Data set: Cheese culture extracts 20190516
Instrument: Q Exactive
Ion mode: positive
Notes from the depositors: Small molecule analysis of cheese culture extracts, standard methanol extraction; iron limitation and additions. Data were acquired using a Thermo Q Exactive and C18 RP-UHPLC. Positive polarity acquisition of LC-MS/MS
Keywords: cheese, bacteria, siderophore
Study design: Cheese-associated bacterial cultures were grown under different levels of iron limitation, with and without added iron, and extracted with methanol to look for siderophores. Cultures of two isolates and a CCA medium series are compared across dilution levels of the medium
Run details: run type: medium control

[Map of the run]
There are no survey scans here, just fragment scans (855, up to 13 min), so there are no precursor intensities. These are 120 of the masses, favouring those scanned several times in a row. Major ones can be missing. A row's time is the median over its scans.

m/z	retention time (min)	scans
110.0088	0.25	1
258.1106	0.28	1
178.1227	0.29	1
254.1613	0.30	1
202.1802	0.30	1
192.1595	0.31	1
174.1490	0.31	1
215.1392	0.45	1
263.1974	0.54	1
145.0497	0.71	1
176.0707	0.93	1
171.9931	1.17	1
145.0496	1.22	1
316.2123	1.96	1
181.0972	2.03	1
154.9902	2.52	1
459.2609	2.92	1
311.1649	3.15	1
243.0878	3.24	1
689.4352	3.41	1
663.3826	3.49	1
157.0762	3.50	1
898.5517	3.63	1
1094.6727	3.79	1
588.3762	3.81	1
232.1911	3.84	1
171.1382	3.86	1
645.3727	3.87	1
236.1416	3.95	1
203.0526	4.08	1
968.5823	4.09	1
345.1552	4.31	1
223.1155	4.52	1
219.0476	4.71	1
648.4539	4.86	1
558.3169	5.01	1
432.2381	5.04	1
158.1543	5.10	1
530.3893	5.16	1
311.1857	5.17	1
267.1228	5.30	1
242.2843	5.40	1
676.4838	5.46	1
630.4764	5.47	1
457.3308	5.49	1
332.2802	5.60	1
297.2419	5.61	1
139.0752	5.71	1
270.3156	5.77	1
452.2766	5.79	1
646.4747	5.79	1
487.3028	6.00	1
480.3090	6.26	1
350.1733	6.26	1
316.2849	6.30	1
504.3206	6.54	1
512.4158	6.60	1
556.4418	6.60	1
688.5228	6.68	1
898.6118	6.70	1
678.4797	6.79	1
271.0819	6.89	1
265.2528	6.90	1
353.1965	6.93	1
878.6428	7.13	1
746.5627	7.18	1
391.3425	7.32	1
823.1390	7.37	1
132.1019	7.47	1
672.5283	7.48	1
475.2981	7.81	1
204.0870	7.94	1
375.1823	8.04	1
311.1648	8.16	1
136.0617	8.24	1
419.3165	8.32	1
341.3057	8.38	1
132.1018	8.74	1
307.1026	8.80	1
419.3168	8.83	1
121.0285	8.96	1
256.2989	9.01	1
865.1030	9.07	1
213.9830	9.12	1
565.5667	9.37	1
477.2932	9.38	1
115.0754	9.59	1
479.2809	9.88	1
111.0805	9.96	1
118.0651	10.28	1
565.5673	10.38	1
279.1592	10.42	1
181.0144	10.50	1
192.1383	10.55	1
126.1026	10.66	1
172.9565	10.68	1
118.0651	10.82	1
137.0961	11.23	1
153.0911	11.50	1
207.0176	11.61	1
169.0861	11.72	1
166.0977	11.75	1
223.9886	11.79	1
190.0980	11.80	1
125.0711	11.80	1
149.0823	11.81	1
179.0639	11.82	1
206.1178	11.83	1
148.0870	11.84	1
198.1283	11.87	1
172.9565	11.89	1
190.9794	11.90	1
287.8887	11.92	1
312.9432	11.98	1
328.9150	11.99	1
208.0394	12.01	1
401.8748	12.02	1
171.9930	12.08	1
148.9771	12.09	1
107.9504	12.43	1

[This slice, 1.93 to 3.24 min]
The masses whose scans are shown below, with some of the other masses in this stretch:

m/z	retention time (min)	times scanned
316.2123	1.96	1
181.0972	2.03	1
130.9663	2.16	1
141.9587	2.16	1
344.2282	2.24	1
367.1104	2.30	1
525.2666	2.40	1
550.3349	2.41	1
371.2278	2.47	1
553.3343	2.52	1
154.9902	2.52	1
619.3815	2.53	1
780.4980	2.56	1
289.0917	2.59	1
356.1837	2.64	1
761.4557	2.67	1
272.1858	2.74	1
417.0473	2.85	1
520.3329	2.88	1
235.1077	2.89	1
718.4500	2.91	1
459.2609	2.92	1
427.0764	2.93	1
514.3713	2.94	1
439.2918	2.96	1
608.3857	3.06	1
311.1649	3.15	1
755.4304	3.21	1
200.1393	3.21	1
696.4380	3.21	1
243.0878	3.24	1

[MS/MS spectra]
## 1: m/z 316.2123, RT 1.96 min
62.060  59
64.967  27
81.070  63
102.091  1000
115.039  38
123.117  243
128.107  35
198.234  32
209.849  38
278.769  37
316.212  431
Ion C16H30NO5+, likely [M+H]+ of C16H29NO5; structure open. Confidence 0.89. Likely class: Fatty Acyls.
Candidates for C16H29NO5 [M+H]+, with the chance of each: COC(=O)CCC(=O)OCCN1C(C)(C)CC(O)CC1(C)C, p=0.11; CC1(C)CC(OC(=O)CCCC(=O)O)CC(C)(C)N1CCO (in silico), p=0.03; COC(=O)CCC(=O)OC1CC(C)(C)N(CCO)C(C)(C)C1 (in silico), p=0.03; none of these, p=0.83
Assigned peaks: 316.212 C16H30NO5+ precursor; 123.117 C9H15+ loss of C7H15NO5; 102.091 C5H12NO+; 81.070 C6H9+; 62.060 C2H8NO+

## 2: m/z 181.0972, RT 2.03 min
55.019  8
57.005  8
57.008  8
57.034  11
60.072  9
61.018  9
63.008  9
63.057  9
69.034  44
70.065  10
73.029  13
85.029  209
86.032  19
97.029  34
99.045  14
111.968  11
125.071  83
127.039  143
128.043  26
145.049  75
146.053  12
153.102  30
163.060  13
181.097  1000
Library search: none. Formula: undetermined. Mass differences fit CO to 153.102. Fragments with one fitting formula: 153.102 C8H13N2O+, 125.071 C6H9N2O+, 99.045 C5H7O2+, 97.029 C5H5O2+, 85.029 C4H5O2+, 73.029 C3H5O2+, 69.034 C4H5O+, 57.034 C3H5O+.

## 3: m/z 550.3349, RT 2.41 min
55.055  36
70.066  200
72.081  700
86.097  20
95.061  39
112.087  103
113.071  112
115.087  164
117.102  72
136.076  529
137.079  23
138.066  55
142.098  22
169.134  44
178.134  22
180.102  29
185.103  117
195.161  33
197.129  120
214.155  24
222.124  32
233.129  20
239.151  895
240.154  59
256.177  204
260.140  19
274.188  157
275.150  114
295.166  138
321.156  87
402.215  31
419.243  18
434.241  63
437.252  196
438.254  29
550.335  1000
Ion C26H44N7O6+, likely [M+H]+ of C26H43N7O6; structure open. Confidence 0.99.
Candidates for C26H43N7O6 [M+H]+, with the chance of each: CC(C)CC(NC(=O)C(Cc1ccc(O)cc1)NC(=O)C(CCCN=C(N)N)NC(=O)C(N)C(C)C)C(=O)O, p=0.12; CCC(C)C(NC(=O)C(Cc1ccc(O)cc1)NC(=O)C(CCCNC(=N)N)NC(=O)C(N)C(C)C)C(=O)O (in silico), p=0.03; none of these, p=0.85
Assigned peaks: 550.335 C26H44N7O6+ precursor; 437.252 C20H33N6O5+ loss of C6H11NO; 434.241 C21H32N5O5+ loss of C5H12N2O; 321.156 C15H21N4O4+; 295.166 C15H23N2O4+; 275.150 C14H19N4O2+; 274.188 C11H24N5O3+; 256.177 C11H22N5O2+; 239.151 C11H19N4O2+; 197.129 C10H17N2O2+; 185.103 C7H13N4O2+; 169.134 C9H17N2O+; 138.066 C6H8N3O+; 136.076 C8H10NO+; 117.102 C5H13N2O+; 115.087 C5H11N2O+; 113.071 C5H9N2O+; 112.087 C5H10N3+; 95.061 C5H7N2+; 72.081 C4H10N+; 70.066 C4H8N+; 55.055 C4H7+

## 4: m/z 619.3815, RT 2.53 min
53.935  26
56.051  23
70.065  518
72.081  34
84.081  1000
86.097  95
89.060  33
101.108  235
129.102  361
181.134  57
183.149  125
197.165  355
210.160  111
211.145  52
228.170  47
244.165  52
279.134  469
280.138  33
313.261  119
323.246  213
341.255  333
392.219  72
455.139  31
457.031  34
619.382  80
Tentatively CCC(C)C(NC(=O)C(NC(=O)C(N)CCCCN)C(C)C)C(=O)N1CCCC1C(=O)NC(Cc1ccc(O)cc1)C(=O)O or a related isomer (C31H50N6O7, [M+H]+). Confidence 0.52.
Candidates for C31H50N6O7 [M+H]+, with the chance of each: CCC(C)C(NC(=O)C(NC(=O)C(N)CCCCN)C(C)C)C(=O)N1CCCC1C(=O)NC(Cc1ccc(O)cc1)C(=O)O, p=0.11; none of these, p=0.89
Assigned peaks: 619.382 C31H51N6O7+ precursor; 392.219 C20H30N3O5+; 341.255 C17H33N4O3+; 323.246 C19H33NO3+•; 313.261 C16H33N4O2+; 279.134 C14H19N2O4+; 244.165 C11H22N3O3+; 228.170 C11H22N3O2+; 211.145 C11H19N2O2+; 210.160 C11H20N3O+; 197.165 C11H21N2O+; 183.149 C10H19N2O+; 181.134 C10H17N2O+; 129.102 C6H13N2O+; 101.108 C5H13N2+; 86.097 C5H12N+; 84.081 C5H10N+; 70.065 C4H8N+

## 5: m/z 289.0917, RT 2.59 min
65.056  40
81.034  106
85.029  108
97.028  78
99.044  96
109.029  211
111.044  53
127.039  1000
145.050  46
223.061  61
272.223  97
Level 3: C12H16O8 | [M+H]+ | 2-methyl-3-[(2S,3R,4S,5S,6R)-3,4,5-trihydroxy-6-(hydroxymethyl)oxan-2-yl]oxypyran-4-one or isomer | c1(=O)ccoc(C)c1OC1OC(CO)C(O)C(O)C1O. (Organic oxygen compounds / Organooxygen compounds).
Assigned peaks: 145.050 C6H9O4+ loss of C6H8O4; 127.039 C6H7O3+ loss of C6H10O5; 109.029 C6H5O2+ loss of C6H12O6; 97.028 C5H5O2+ loss of C7H12O6; 85.029 C4H5O2+; 81.034 C5H5O+

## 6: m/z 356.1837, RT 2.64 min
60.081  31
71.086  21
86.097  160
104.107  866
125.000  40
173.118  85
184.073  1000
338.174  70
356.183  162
Probably LPC 6:0, C14H30NO7P, as [M+H]+. Confidence 0.74.
Assigned peaks: 356.183 C14H31NO7P+ precursor; 338.174 C14H29NO6P+ loss of H2O; 184.073 C5H15NO4P+ loss of C9H16O3; 173.118 C9H17O3+ loss of C5H14NO4P; 125.000 C2H6O4P+; 104.107 C5H14NO+; 86.097 C5H12N+

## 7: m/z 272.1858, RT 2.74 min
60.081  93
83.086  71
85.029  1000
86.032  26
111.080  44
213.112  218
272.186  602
Lipid: CAR 7:1 (C14H25NO4, [M+H]+).
Assigned peaks: 272.186 C14H26NO4+ precursor; 213.112 C11H17O4+ loss of C3H9N; 111.080 C7H11O+ loss of C7H15NO3; 85.029 C4H5O2+ loss of C10H21NO2; 83.086 C6H11+ loss of C8H15NO4; 60.081 C3H10N+

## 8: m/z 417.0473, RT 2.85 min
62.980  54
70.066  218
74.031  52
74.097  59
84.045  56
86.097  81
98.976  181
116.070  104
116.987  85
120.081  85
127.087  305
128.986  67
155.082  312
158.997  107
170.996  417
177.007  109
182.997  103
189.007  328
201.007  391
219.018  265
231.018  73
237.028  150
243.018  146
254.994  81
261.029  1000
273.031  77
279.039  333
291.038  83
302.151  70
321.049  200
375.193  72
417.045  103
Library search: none. Formula candidates: C12H15N6O7P2+ 0.10. Fragments with one fitting formula: 155.082 C7H11N2O2+, 127.087 C6H11N2O+, 120.081 C8H10N+, 116.070 C5H10NO2+, 86.097 C5H12N+, 84.045 C4H6NO+, 74.097 C4H12N+, 70.066 C4H8N+. Commonly read as 70.066 (proline immonium), though other structures fit.

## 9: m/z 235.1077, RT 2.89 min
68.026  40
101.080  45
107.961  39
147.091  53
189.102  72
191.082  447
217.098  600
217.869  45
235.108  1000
Tentatively 4-(2-hydroxyethyl)-6,7-dimethyl-1H-quinoxaline-2,3-dione, Cc1cc2[nH]c(=O)c(=O)n(CCO)c2cc1C (C12H14N2O3, [M+H]+). Confidence 0.54.
Candidates for C12H14N2O3 [M+H]+, with the chance of each: 4-(2-hydroxyethyl)-6,7-dimethyl-1H-quinoxaline-2,3-dione, Cc1cc2[nH]c(=O)c(=O)n(CCO)c2cc1C, p=0.54; none of these, p=0.46
Assigned peaks: 235.108 C12H15N2O3+ precursor; 217.098 C12H13N2O2+ loss of H2O; 191.082 C10H11N2O2+ loss of C2H4O; 189.102 C11H13N2O+ loss of CH2O2; 147.091 C9H11N2+ loss of C3H4O3

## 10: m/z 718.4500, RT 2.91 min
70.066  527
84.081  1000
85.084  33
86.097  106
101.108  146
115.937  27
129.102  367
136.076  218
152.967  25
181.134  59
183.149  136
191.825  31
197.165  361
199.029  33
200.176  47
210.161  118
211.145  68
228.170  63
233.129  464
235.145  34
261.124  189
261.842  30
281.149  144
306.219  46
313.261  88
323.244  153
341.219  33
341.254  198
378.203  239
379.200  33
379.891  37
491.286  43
Ion C36H60N7O8+, likely [M+H]+ of C36H59N7O8; structure open. Confidence 0.99. Likely class: Polypeptides.
Assigned peaks: 491.286 C25H39N4O6+; 341.254 C15H31N7O2+•; 313.261 C16H33N4O2+; 281.149 C14H21N2O4+; 261.124 C14H17N2O3+; 233.129 C13H17N2O2+; 228.170 C11H22N3O2+; 211.145 C11H19N2O2+; 210.161 C11H20N3O+; 200.176 C10H22N3O+; 197.165 C11H21N2O+; 183.149 C10H19N2O+; 181.134 C10H17N2O+; 136.076 C8H10NO+; 129.102 C6H13N2O+; 101.108 C5H13N2+; 86.097 C5H12N+; 84.081 C5H10N+; 70.066 C4H8N+

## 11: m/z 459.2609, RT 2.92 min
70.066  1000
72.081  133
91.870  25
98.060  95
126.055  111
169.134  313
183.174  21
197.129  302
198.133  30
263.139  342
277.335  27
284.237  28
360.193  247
Ion C24H35N4O5+, likely [M+H]+ of C24H34N4O5; structure open. Confidence 0.98. Likely class: Polypeptides.
Candidates for C24H34N4O5 [M+H]+, with the chance of each: CC(C)C(N)C(=O)N1CCCC1C(=O)N1CCCC1C(=O)NC(Cc1ccccc1)C(=O)O (in silico), p=0.22; none of these, p=0.78
Assigned peaks: 360.193 C19H26N3O4+ loss of C5H9NO; 263.139 C14H19N2O3+ loss of C10H16N2O2; 197.129 C10H17N2O2+; 169.134 C9H17N2O+; 126.055 C6H8NO2+; 98.060 C5H8NO+; 72.081 C4H10N+; 70.066 C4H8N+

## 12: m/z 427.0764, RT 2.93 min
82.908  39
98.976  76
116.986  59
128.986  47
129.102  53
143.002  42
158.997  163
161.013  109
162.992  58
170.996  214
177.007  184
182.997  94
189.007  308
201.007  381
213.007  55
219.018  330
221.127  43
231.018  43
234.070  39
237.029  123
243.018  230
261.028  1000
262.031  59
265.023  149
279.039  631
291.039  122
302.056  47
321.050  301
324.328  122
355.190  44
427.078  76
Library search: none. Formula: undetermined. Mass differences fit C6H10O5 to 265.023. Fragments with one fitting formula: 129.102 C6H13N2O+.

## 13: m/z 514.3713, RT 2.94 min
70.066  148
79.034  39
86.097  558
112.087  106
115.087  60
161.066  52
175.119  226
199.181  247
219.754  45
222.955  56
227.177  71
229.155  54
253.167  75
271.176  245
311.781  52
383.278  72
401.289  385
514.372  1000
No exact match. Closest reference: IIR, CCC(C)C(N)C(=O)NC(C(=O)NC(CCCN=C(N)N)C(=O)O)C(C)CC ([M+H]+ 401.2871), shifted by +113.0841 (+C6H11NO). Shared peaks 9, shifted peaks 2. Ion C24H48N7O5+, neutral C24H47N7O5. The formula is firmer than the structure.
Assigned peaks: 514.372 C24H48N7O5+ precursor; 271.176 C12H23N4O3+; 253.167 C14H23NO3+•; 229.155 C11H21N2O3+; 227.177 C12H23N2O2+; 199.181 C11H23N2O+; 175.119 C6H15N4O2+; 115.087 C5H11N2O+; 112.087 C5H10N3+; 86.097 C5H12N+; 70.066 C4H8N+

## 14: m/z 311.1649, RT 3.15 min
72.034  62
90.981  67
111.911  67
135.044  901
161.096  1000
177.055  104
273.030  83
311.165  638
Avobenzone, COc1ccc(C(=O)CC(=O)c2ccc(C(C)(C)C)cc2)cc1 or a close isomer (C20H22O3, [M+H]+). Confidence 0.93. Likely class: Linear 1,3-diarylpropanoids.
Candidates for C20H22O3 [M+H]+, with the chance of each: Avobenzone, COc1ccc(C(=O)CC(=O)c2ccc(C(C)(C)C)cc2)cc1, p=0.48; none of these, p=0.52
Assigned peaks: 311.165 C20H23O3+ precursor; 177.055 C10H9O3+ loss of C10H14; 161.096 C11H13O+ loss of C9H10O2; 135.044 C8H7O2+ loss of C12H16O

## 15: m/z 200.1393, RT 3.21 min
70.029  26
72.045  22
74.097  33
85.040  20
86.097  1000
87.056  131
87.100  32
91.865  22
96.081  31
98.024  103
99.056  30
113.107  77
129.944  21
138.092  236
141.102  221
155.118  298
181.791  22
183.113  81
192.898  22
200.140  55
Ion formula probably C9H18N3O2+. Confidence 0.90. Likely class: Carboxylic acids and derivatives.
Assigned peaks: 200.140 C9H18N3O2+ precursor; 183.113 C9H15N2O2+ loss of NH3; 155.118 C8H15N2O+ loss of CH3NO; 141.102 C7H13N2O+ loss of C2H5NO; 138.092 C8H12NO+ loss of CH6N2O; 113.107 C6H13N2+ loss of C3H5NO2; 98.024 C4H4NO2+ loss of C5H14N2; 87.056 C3H7N2O+ loss of C6H11NO; 86.097 C5H12N+ loss of C4H6N2O2

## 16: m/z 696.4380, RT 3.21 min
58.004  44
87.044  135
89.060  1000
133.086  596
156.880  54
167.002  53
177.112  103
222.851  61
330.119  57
Likely HO-PEG15-OH, OCCOCCOCCOCCOCCOCCOCCOCCOCCOCCOCCOCCOCCOCCOCCO (C30H62O16, [M+NH4]+). Confidence 0.88. Likely class: Organooxygen compounds.
Candidates for C30H62O16 [M+NH4]+, with the chance of each: HO-PEG15-OH, OCCOCCOCCOCCOCCOCCOCCOCCOCCOCCOCCOCCOCCOCCOCCO, p=0.88; none of these, p=0.12
Assigned peaks: 330.119 C14H20NO8+; 177.112 C8H17O4+ from *CCOCCOCCOCCO; 133.086 C6H13O3+ from *CCOCCOCCO; 89.060 C4H9O2+ from *CCOCCO; 87.044 C4H7O2+

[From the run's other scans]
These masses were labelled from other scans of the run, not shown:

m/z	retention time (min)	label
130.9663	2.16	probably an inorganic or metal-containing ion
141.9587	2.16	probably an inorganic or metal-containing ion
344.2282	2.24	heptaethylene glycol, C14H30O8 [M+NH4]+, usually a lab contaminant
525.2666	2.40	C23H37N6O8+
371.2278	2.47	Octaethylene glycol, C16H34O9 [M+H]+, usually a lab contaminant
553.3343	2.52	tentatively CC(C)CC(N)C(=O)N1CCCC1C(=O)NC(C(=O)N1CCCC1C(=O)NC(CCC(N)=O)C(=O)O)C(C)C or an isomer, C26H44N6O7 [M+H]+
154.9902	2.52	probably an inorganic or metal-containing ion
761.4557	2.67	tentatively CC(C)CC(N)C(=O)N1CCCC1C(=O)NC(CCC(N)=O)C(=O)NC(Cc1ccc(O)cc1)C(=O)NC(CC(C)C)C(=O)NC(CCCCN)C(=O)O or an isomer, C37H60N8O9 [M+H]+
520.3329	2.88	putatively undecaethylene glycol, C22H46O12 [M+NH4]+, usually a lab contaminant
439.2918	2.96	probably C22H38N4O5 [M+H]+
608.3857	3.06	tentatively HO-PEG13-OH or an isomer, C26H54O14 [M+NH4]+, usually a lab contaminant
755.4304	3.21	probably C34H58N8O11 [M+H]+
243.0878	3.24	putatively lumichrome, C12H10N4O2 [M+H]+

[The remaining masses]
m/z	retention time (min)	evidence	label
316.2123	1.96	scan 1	probably C16H29NO5 [M+H]+
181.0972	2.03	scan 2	not assigned
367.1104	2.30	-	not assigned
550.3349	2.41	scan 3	probably C26H43N7O6 [M+H]+
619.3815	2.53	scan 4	tentatively CCC(C)C(NC(=O)C(NC(=O)C(N)CCCCN)C(C)C)C(=O)N1CCCC1C(=O)NC(Cc1ccc(O)cc1)C(=O)O or an isomer, C31H50N6O7 [M+H]+
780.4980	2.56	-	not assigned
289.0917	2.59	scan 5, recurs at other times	tentatively 2-methyl-3-[(2S,3R,4S,5S,6R)-3,4,5-trihydroxy-6-(hydroxymethyl)oxan-2-yl]oxypyran-4-one or an isomer, C12H16O8 [M+H]+ (perhaps background, or a peak's tail)
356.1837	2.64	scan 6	likely LPC 6:0, C14H30NO7P [M+H]+
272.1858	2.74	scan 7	CAR 7:1, C14H25NO4 [M+H]+
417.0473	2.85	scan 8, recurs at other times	not assigned (perhaps background, or a peak's tail)
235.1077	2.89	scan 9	tentatively 4-(2-hydroxyethyl)-6,7-dimethyl-1H-quinoxaline-2,3-dione, C12H14N2O3 [M+H]+
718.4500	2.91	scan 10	probably C36H59N7O8 [M+H]+
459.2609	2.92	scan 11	probably C24H34N4O5 [M+H]+
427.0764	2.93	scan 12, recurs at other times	not assigned (perhaps background, or a peak's tail)
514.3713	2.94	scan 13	probably C24H47N7O5 [M+H]+
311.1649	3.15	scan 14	Avobenzone or an isomer, C20H22O3 [M+H]+
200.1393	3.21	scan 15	tentatively C9H18N3O2+
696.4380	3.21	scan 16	likely HO-PEG15-OH, C30H62O16 [M+NH4]+, usually a lab contaminant